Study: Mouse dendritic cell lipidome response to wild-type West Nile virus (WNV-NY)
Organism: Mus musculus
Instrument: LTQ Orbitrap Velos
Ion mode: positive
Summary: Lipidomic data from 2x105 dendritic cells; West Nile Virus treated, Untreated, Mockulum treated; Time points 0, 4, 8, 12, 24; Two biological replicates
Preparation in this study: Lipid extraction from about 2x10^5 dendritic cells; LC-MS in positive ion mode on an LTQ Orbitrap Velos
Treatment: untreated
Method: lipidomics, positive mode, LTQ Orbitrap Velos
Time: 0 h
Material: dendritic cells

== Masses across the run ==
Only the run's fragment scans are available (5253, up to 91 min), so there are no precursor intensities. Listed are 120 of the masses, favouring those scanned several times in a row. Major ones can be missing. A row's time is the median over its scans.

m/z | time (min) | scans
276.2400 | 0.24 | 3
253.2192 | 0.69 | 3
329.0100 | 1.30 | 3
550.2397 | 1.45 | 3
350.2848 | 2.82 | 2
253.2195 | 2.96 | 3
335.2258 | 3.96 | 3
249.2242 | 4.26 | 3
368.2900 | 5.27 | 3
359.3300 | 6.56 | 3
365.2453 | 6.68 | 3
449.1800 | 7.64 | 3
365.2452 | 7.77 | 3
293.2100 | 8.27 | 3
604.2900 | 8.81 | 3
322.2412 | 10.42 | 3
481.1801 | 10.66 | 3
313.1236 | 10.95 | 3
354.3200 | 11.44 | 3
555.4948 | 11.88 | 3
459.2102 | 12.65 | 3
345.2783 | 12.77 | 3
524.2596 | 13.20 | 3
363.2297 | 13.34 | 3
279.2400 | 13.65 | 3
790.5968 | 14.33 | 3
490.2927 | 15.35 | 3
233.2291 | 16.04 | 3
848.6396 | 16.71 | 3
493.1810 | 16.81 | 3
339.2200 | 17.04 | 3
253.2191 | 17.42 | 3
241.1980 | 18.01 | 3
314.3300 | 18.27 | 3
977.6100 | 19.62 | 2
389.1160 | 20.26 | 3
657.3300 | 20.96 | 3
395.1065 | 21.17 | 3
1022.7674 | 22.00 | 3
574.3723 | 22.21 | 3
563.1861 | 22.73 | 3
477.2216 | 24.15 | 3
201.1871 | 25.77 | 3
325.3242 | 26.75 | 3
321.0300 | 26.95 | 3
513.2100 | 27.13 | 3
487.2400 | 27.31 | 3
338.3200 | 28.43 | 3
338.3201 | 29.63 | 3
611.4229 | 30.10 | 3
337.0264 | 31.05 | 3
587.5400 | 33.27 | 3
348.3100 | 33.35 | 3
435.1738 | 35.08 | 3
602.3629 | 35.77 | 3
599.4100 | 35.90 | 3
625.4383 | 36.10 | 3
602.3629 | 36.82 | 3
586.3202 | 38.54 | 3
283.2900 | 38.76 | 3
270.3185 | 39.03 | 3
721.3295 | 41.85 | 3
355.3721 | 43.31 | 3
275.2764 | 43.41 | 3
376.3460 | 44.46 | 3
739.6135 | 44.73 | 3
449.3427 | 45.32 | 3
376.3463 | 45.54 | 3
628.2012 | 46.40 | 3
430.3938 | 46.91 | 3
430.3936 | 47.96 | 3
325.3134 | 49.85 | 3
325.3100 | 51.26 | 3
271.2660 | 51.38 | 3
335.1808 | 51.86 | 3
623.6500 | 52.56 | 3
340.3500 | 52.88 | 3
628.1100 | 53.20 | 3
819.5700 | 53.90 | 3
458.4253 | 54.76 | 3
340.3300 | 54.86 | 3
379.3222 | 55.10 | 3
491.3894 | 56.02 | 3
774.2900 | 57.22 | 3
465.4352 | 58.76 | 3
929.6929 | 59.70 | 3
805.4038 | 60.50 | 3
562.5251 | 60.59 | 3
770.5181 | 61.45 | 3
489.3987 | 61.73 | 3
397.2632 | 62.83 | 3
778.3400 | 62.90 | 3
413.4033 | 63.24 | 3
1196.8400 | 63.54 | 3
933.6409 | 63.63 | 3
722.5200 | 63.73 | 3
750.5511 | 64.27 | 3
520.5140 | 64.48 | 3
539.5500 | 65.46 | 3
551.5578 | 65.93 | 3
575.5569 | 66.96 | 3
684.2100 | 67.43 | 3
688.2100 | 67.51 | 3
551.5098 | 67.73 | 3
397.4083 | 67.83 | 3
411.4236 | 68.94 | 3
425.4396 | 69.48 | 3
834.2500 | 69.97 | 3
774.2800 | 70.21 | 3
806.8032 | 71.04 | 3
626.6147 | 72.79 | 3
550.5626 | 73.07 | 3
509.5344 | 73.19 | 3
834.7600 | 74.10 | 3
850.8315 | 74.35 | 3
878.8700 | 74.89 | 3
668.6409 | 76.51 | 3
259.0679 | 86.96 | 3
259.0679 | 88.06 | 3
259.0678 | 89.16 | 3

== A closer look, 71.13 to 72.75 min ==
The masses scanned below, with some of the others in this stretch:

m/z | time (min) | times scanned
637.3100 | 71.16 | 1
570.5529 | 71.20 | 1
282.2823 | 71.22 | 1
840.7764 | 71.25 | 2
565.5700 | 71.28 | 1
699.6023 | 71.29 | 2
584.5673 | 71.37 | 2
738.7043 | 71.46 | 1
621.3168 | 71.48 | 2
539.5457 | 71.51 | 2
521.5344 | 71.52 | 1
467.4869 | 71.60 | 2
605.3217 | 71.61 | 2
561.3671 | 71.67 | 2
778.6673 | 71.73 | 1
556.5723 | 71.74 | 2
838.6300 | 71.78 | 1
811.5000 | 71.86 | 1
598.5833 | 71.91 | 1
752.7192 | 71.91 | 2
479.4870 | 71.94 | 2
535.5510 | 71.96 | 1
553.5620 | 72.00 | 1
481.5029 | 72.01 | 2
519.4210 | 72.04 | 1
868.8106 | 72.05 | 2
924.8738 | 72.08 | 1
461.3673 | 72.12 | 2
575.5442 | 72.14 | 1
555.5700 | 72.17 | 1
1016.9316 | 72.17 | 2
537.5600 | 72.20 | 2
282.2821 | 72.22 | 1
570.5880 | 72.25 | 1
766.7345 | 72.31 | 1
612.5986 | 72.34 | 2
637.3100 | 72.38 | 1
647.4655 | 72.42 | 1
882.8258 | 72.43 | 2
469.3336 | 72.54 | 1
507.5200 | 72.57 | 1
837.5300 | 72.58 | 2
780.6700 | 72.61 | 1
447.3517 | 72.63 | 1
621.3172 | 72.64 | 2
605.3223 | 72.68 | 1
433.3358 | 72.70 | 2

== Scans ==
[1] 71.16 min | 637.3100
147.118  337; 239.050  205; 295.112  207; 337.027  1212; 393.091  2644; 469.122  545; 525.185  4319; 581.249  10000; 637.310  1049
Neutral losses: C4H8 to 581.249. Candidate ion formulas, none certain: C29H49O15+ 0.36.

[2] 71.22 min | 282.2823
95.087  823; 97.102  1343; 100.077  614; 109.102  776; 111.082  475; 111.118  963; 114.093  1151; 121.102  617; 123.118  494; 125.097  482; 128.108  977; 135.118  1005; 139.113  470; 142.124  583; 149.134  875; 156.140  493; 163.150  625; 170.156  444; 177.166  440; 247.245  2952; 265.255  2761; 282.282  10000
The ion is C18H36NO+. Possibly formed in the source.
Assigned peaks:
  95.087 = C7H11+
  97.102 = C7H13+
  100.077 = C5H10NO+
  109.102 = C8H13+
  111.082 = C7H11O+
  111.118 = C8H15+
  114.093 = C6H12NO+
  121.102 = C9H13+
  123.118 = C9H15+
  125.097 = C8H13O+
  128.108 = C7H14NO+
  135.118 = C10H15+
  139.113 = C9H15O+
  142.124 = C8H16NO+
  149.134 = C11H17+
  156.140 = C9H18NO+
  170.156 = C10H20NO+
  247.245 = C18H31+ loss of H2O + NH3
  265.255 = C18H33O+ loss of NH3
  282.282 = C18H36NO+ (precursor)

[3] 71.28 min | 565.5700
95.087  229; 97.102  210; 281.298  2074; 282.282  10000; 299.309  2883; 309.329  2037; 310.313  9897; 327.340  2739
Likely N-[2-(hexadecanoylamino)ethyl]octadecanamide, CCCCCCCCCCCCCCCCCC(=O)NCCNC(=O)CCCCCCCCCCCCCCC or a close isomer (C36H72N2O2, [M+H]+). Class: Fatty Acyls.
Assigned peaks:
  281.298 = C18H37N2+
  282.282 = C18H36NO+
  299.309 = C18H39N2O+
  309.329 = C20H41N2+
  310.313 = C20H40NO+
  327.340 = C20H43N2O+

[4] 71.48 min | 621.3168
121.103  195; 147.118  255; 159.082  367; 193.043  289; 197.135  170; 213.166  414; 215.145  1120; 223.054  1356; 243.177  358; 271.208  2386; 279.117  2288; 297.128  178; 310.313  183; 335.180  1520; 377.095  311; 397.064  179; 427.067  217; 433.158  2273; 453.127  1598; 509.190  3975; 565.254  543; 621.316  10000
Ion C33H51O7P2+, likely [M+H]+ of C33H50O7P2; structure open.
Assigned peaks:
  121.103 = C9H13+
  147.118 = C11H15+
  159.082 = C11H11O+
  197.135 = C15H17+
  213.166 = C16H21+
  215.145 = C15H19O+
  223.054 = C11H12O3P+
  243.177 = C17H23O+
  271.208 = C19H27O+
  297.128 = C15H22O4P+
  377.095 = C15H23O7P2+
  397.064 = C17H19O7P2+
  433.158 = C19H31O7P2+
  453.127 = C21H27O7P2+
  509.190 = C25H35O7P2+
  565.254 = C29H43O7P2+ loss of C4H8
  621.316 = C33H51O7P2+ (precursor)

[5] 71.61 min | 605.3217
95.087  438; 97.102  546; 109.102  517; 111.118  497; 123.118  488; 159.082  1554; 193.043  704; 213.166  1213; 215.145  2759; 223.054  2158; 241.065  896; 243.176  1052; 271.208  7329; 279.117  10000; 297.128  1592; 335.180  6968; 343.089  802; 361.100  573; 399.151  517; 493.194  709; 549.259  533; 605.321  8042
Bis (2,4-di-tert-butylphenyl) pentaerythritol diphosphite, CC(C)(C)c1ccc(OP2OCC3(CO2)COP(Oc2ccc(C(C)(C)C)cc2C(C)(C)C)OC3)c(C(C)(C)C)c1 or a close isomer (C33H50O6P2, [M+H]+). Class: Benzene and substituted derivatives.
Assigned peaks:
  95.087 = C7H11+
  97.102 = C7H13+
  109.102 = C8H13+
  111.118 = C8H15+
  123.118 = C9H15+
  159.082 = C11H11O+
  213.166 = C16H21+
  215.145 = C15H19O+
  223.054 = C11H12O3P+
  243.176 = C17H23O+
  271.208 = C19H27O+
  343.089 = C15H21O5P2+
  361.100 = C15H23O6P2+
  399.151 = C19H29O5P2+
  493.194 = C25H35O6P2+
  549.259 = C29H43O6P2+ loss of C4H8
  605.321 = C33H51O6P2+ (precursor)
Ranked candidates for C33H50O6P2 [M+H]+:
  Bis (2,4-di-tert-butylphenyl) pentaerythritol diphosphite, CC(C)(C)c1ccc(OP2OCC3(CO2)COP(Oc2ccc(C(C)(C)C)cc2C(C)(C)C)OC3)c(C(C)(C)C)c1 (0.38)
  not listed (0.62)

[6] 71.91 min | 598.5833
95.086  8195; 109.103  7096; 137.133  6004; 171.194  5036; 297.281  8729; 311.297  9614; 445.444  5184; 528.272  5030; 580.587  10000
Ion C37H76NO4+, likely [M+NH4]+ of C37H72O4; structure open.
Assigned peaks:
  95.086 = C7H11+
  109.103 = C8H13+
  137.133 = C10H17+
  297.281 = C19H37O2+
  311.297 = C20H39O2+
Ranked candidates for C37H72O4 [M+NH4]+:
  2-hexadecanoyloxypentyl hexadecanoate, CCCCCCCCCCCCCCCC(=O)OCC(CCC)OC(=O)CCCCCCCCCCCCCCC (0.12)
  2-heptadecanoyloxypropyl heptadecanoate, CCCCCCCCCCCCCCCCC(=O)OCC(C)OC(=O)CCCCCCCCCCCCCCCC (0.03)
  not listed (0.85)

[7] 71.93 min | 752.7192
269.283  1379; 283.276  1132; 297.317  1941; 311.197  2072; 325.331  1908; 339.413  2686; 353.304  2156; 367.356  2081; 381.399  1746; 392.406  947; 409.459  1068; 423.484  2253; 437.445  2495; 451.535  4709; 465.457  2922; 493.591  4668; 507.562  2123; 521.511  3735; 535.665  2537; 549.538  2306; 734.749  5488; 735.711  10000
Tentative composition C47H94NO5+.

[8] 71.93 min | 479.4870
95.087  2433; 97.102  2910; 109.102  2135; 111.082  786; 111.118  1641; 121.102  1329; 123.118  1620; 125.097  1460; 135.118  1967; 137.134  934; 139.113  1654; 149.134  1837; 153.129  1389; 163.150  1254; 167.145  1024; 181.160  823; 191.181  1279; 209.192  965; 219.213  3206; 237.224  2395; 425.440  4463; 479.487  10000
Tentatively [(Z)-tetradec-5-enyl] octadecanoate, CCCCCCCCC=CCCCCOC(=O)CCCCCCCCCCCCCCCCC or a related isomer (C32H62O2, [M+H]+).
Assigned peaks:
  95.087 = C7H11+
  97.102 = C7H13+
  109.102 = C8H13+
  111.082 = C7H11O+
  111.118 = C8H15+
  121.102 = C9H13+
  123.118 = C9H15+
  125.097 = C8H13O+
  135.118 = C10H15+
  137.134 = C10H17+
  139.113 = C9H15O+
  149.134 = C11H17+
  153.129 = C10H17O+
  163.150 = C12H19+
  167.145 = C11H19O+
  181.160 = C12H21O+
  191.181 = C14H23+
  209.192 = C14H25O+
  219.213 = C16H27+
  237.224 = C16H29O+
  425.440 = C28H57O2+ loss of C4H6
  479.487 = C32H63O2+ (precursor)

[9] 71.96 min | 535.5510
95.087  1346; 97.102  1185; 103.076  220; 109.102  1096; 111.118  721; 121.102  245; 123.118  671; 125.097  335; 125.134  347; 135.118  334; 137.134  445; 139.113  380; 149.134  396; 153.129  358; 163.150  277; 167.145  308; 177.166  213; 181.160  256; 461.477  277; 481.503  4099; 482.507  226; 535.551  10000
Likely inorganic or metal-containing ion. A better scan would help confirm this.

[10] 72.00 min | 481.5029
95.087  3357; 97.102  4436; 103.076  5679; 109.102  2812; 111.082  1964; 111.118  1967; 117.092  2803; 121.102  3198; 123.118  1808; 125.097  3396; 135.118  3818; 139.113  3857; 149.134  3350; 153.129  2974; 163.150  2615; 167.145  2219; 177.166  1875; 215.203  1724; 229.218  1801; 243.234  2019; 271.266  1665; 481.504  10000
Tentatively Methyl hentriacontanoate, CCCCCCCCCCCCCCCCCCCCCCCCCCCCCCC(=O)OC or a related isomer (C32H64O2, [M+H]+).
Assigned peaks:
  95.087 = C7H11+
  97.102 = C7H13+
  103.076 = C5H11O2+
  109.102 = C8H13+
  111.082 = C7H11O+
  111.118 = C8H15+
  117.092 = C6H13O2+
  121.102 = C9H13+
  123.118 = C9H15+
  125.097 = C8H13O+
  135.118 = C10H15+
  139.113 = C9H15O+
  149.134 = C11H17+
  153.129 = C10H17O+
  163.150 = C12H19+
  167.145 = C11H19O+
  177.166 = C13H21+
  215.203 = C13H27O2+
  229.218 = C14H29O2+
  243.234 = C15H31O2+
  271.266 = C17H35O2+
  481.504 = C32H65O2+ (precursor)
Ranked candidates for C32H64O2 [M+H]+:
  Methyl hentriacontanoate, CCCCCCCCCCCCCCCCCCCCCCCCCCCCCCC(=O)OC (0.21)
  ethyl triacontanoate, CCCCCCCCCCCCCCCCCCCCCCCCCCCCCC(=O)OCC (0.05)
  hexyl hexacosanoate, CCCCCCCCCCCCCCCCCCCCCCCCCC(=O)OCCCCCC (0.04)
  not listed (0.70)

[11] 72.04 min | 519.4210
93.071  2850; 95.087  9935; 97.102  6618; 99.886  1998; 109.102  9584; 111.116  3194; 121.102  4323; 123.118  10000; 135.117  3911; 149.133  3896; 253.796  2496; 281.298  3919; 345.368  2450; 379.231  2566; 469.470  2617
Low-mass fragments fit 123.118 C9H15+, 109.102 C8H13+, 97.102 C7H13+, 95.087 C7H11+, 93.071 C7H9+. Candidate ion formulas, none certain: C31H55N2O4+ 0.32.

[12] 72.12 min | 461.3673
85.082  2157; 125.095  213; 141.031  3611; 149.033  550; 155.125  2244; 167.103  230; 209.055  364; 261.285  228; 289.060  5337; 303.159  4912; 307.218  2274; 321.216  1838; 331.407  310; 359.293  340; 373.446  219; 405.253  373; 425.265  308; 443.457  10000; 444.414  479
Tentative composition C29H49O4+. A better scan would help confirm this. Some main peaks are unassigned, so the spectrum may be mixed.

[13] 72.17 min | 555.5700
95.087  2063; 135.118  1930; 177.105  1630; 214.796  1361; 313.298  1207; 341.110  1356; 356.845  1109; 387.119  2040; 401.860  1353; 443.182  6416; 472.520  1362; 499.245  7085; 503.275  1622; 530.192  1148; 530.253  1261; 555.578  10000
Low-mass fragments fit 135.118 C10H15+, 95.087 C7H11+.

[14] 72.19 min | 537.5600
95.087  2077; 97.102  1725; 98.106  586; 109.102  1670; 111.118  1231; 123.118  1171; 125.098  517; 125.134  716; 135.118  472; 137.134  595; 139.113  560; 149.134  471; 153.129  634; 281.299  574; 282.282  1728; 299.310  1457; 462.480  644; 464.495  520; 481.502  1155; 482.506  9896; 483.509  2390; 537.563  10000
Low-mass fragments fit 137.134 C10H17+, 125.134 C9H17+, 123.118 C9H15+, 111.118 C8H15+, 109.102 C8H13+, 97.102 C7H13+, 95.087 C7H11+.

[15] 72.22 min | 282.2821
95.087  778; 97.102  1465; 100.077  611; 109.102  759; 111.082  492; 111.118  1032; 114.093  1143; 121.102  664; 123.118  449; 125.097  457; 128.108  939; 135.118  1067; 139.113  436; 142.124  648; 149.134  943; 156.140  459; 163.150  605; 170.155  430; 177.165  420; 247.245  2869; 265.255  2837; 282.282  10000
The ion is C18H36NO+. Class: Fatty Acyls.
Assigned peaks:
  95.087 = C7H11+
  97.102 = C7H13+
  100.077 = C5H10NO+
  109.102 = C8H13+
  111.082 = C7H11O+
  111.118 = C8H15+
  114.093 = C6H12NO+
  121.102 = C9H13+
  123.118 = C9H15+
  125.097 = C8H13O+
  128.108 = C7H14NO+
  135.118 = C10H15+
  139.113 = C9H15O+
  142.124 = C8H16NO+
  149.134 = C11H17+
  156.140 = C9H18NO+
  170.155 = C10H20NO+
  247.245 = C18H31+ loss of H2O + NH3
  265.255 = C18H33O+ loss of NH3
  282.282 = C18H36NO+ (precursor)

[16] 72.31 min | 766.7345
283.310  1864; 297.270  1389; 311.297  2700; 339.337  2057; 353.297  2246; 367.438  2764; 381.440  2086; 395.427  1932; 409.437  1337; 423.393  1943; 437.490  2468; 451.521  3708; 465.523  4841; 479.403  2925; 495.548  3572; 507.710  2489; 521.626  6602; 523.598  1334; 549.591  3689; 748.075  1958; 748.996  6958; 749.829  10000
Tentative composition C48H96NO5+.

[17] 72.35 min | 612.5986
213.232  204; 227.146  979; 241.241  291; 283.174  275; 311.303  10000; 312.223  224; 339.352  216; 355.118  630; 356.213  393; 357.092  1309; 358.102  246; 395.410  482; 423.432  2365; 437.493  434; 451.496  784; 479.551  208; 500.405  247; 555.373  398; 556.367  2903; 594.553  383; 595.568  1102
Ion C38H78NO4+, likely [M+NH4]+ of C38H74O4; structure open. Some main peaks are unassigned, so the spectrum may be mixed.

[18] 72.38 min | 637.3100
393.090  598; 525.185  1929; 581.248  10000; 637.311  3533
Neutral losses: C4H8 to 581.248. Candidate ion formulas, none certain: C29H49O15+ 0.33.

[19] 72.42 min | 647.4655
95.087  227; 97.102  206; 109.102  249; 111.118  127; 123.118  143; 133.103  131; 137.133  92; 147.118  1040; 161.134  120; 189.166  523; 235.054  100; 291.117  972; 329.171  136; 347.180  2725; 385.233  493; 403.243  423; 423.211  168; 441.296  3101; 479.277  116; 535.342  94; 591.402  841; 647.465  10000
Tentatively Irgafos 168, CC(C)(C)c1ccc(OP(Oc2ccc(C(C)(C)C)cc2C(C)(C)C)Oc2ccc(C(C)(C)C)cc2C(C)(C)C)c(C(C)(C)C)c1 or a related isomer (C42H63O3P, [M+H]+).
Assigned peaks:
  95.087 = C7H11+
  97.102 = C7H13+
  109.102 = C8H13+
  111.118 = C8H15+
  123.118 = C9H15+
  133.103 = C10H13+
  147.118 = C11H15+
  189.166 = C14H21+
  291.117 = C16H20O3P+
  403.243 = C24H36O3P+
  423.211 = C26H32O3P+
  591.402 = C38H56O3P+ loss of C4H8
  647.465 = C42H64O3P+ (precursor)
Ranked candidates for C42H63O3P [M+H]+:
  Irgafos 168, CC(C)(C)c1ccc(OP(Oc2ccc(C(C)(C)C)cc2C(C)(C)C)Oc2ccc(C(C)(C)C)cc2C(C)(C)C)c(C(C)(C)C)c1 (0.30)
  tris(3,5-ditert-butylphenyl) phosphite, CC(C)(C)c1cc(OP(Oc2cc(C(C)(C)C)cc(C(C)(C)C)c2)Oc2cc(C(C)(C)C)cc(C(C)(C)C)c2)cc(C(C)(C)C)c1 (0.04)
  not listed (0.66)

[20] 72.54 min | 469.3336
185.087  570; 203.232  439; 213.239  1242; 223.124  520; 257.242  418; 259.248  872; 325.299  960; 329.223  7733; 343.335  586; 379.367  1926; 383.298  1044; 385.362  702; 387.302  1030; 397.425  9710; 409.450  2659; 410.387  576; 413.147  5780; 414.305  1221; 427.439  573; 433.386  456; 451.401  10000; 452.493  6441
Tentative composition C28H46NaO4+. Another ion of the same compound would help confirm this.

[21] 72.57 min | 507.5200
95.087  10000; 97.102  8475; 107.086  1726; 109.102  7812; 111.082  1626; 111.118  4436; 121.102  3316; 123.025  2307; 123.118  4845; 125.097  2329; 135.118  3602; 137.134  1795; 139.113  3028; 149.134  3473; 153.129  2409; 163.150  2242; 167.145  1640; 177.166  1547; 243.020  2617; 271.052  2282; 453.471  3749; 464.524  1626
Tentative composition C34H67O2+.
Assigned peaks:
  95.087 = C7H11+
  97.102 = C7H13+
  107.086 = C8H11+
  109.102 = C8H13+
  111.082 = C7H11O+
  111.118 = C8H15+
  121.102 = C9H13+
  123.118 = C9H15+
  125.097 = C8H13O+
  135.118 = C10H15+
  137.134 = C10H17+
  139.113 = C9H15O+
  149.134 = C11H17+
  153.129 = C10H17O+
  163.150 = C12H19+
  167.145 = C11H19O+
  177.166 = C13H21+
  453.471 = C30H61O2+ loss of C4H6

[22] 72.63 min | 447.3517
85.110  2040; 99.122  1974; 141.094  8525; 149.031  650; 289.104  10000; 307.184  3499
Tentative composition C28H47O4+. A better scan would help confirm this. Some main peaks are unassigned, so the spectrum may be mixed.

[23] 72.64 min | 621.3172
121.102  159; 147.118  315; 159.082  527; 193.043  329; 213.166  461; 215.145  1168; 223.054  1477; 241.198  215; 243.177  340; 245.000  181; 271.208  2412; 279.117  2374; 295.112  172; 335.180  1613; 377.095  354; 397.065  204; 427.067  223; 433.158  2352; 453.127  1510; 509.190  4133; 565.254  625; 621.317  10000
Ion C33H51O7P2+, likely [M+H]+ of C33H50O7P2; structure open.
Assigned peaks:
  147.118 = C11H15+
  159.082 = C11H11O+
  213.166 = C16H21+
  215.145 = C15H19O+
  223.054 = C11H12O3P+
  241.198 = C18H25+
  243.177 = C17H23O+
  245.000 = C5H11O7P2+
  271.208 = C19H27O+
  377.095 = C15H23O7P2+
  397.065 = C17H19O7P2+
  433.158 = C19H31O7P2+
  453.127 = C21H27O7P2+
  509.190 = C25H35O7P2+
  565.254 = C29H43O7P2+ loss of C4H8
  621.317 = C33H51O7P2+ (precursor)

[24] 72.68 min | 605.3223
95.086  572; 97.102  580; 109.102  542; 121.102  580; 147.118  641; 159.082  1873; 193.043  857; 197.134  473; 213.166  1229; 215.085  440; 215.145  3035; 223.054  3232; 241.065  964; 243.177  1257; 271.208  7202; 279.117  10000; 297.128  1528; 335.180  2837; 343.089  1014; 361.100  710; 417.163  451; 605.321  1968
Likely Bis (2,4-di-tert-butylphenyl) pentaerythritol diphosphite, CC(C)(C)c1ccc(OP2OCC3(CO2)COP(Oc2ccc(C(C)(C)C)cc2C(C)(C)C)OC3)c(C(C)(C)C)c1 or a close isomer (C33H50O6P2, [M+H]+).
Assigned peaks:
  95.086 = C7H11+
  97.102 = C7H13+
  109.102 = C8H13+
  121.102 = C9H13+
  147.118 = C11H15+
  159.082 = C11H11O+
  197.134 = C15H17+
  213.166 = C16H21+
  215.085 = C10H16O3P+
  215.145 = C15H19O+
  223.054 = C11H12O3P+
  243.177 = C17H23O+
  271.208 = C19H27O+
  343.089 = C15H21O5P2+
  361.100 = C15H23O6P2+
  417.163 = C19H31O6P2+
  605.321 = C33H51O6P2+ (precursor)
Ranked candidates for C33H50O6P2 [M+H]+:
  Bis (2,4-di-tert-butylphenyl) pentaerythritol diphosphite, CC(C)(C)c1ccc(OP2OCC3(CO2)COP(Oc2ccc(C(C)(C)C)cc2C(C)(C)C)OC3)c(C(C)(C)C)c1 (0.38)
  not listed (0.62)

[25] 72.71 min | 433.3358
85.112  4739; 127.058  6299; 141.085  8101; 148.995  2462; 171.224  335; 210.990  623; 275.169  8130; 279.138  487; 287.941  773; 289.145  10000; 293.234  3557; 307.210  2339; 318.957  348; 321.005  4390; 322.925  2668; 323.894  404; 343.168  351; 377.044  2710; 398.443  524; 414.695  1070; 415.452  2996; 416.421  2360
Tentative composition C27H45O4+. Some main peaks are unassigned, so the spectrum may be mixed.

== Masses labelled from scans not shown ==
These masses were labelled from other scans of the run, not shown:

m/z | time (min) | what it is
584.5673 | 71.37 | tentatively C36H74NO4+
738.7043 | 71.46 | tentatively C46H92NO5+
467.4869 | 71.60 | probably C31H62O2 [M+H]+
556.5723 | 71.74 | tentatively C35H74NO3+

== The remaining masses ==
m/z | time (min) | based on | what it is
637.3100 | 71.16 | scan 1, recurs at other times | not assigned (perhaps background, or a peak's tail)
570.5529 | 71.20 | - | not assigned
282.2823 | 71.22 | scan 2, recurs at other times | C18H36NO+ (perhaps background, or a peak's tail)
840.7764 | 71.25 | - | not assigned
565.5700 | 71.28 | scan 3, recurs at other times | likely N-[2-(hexadecanoylamino)ethyl]octadecanamide or an isomer, C36H72N2O2 [M+H]+, usually a lab contaminant (perhaps background, or a peak's tail)
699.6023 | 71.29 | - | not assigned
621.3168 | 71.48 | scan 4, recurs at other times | probably C33H50O7P2 [M+H]+ (perhaps background, or a peak's tail)
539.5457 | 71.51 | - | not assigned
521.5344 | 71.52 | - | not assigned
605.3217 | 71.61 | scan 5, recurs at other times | Bis (2,4-di-tert-butylphenyl) pentaerythritol diphosphite or an isomer, C33H50O6P2 [M+H]+, usually a lab contaminant (perhaps background, or a peak's tail)
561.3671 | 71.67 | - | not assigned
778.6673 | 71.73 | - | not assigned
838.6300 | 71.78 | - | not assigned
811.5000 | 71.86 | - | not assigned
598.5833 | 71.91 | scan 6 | probably C37H72O4 [M+NH4]+
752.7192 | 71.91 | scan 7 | tentatively C47H94NO5+
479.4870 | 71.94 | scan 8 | tentatively [(Z)-tetradec-5-enyl] octadecanoate or an isomer, C32H62O2 [M+H]+
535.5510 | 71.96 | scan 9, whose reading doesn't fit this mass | not assigned
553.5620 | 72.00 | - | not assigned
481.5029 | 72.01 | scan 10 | tentatively Methyl hentriacontanoate or an isomer, C32H64O2 [M+H]+
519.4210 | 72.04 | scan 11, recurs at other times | not assigned (perhaps background, or a peak's tail)
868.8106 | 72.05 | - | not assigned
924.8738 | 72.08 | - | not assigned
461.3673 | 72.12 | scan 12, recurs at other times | tentatively C29H49O4+ (the spectrum may be mixed) (perhaps background, or a peak's tail)
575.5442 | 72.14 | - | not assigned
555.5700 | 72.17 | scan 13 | not assigned
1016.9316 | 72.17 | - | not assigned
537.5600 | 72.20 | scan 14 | not assigned
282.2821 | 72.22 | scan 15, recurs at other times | C18H36NO+ (perhaps background, or a peak's tail)
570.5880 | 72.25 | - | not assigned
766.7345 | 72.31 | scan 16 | tentatively C48H96NO5+
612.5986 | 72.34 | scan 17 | probably C38H74O4 [M+NH4]+ (the spectrum may be mixed)
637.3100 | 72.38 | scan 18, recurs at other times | not assigned (perhaps background, or a peak's tail)
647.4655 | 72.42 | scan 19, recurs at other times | tentatively Irgafos 168 or an isomer, C42H63O3P [M+H]+, usually a lab contaminant (perhaps background, or a peak's tail)
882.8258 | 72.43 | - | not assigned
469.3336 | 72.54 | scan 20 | tentatively C28H46NaO4+
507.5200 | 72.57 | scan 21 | tentatively C34H67O2+
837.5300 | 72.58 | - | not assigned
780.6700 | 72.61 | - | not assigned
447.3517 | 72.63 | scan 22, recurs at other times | tentatively C28H47O4+ (the spectrum may be mixed) (perhaps background, or a peak's tail)
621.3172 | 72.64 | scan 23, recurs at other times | probably C33H50O7P2 [M+H]+ (perhaps background, or a peak's tail)
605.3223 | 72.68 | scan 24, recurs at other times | likely Bis (2,4-di-tert-butylphenyl) pentaerythritol diphosphite or an isomer, C33H50O6P2 [M+H]+, usually a lab contaminant (perhaps background, or a peak's tail)
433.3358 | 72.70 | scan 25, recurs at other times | tentatively C27H45O4+ (the spectrum may be mixed) (perhaps background, or a peak's tail)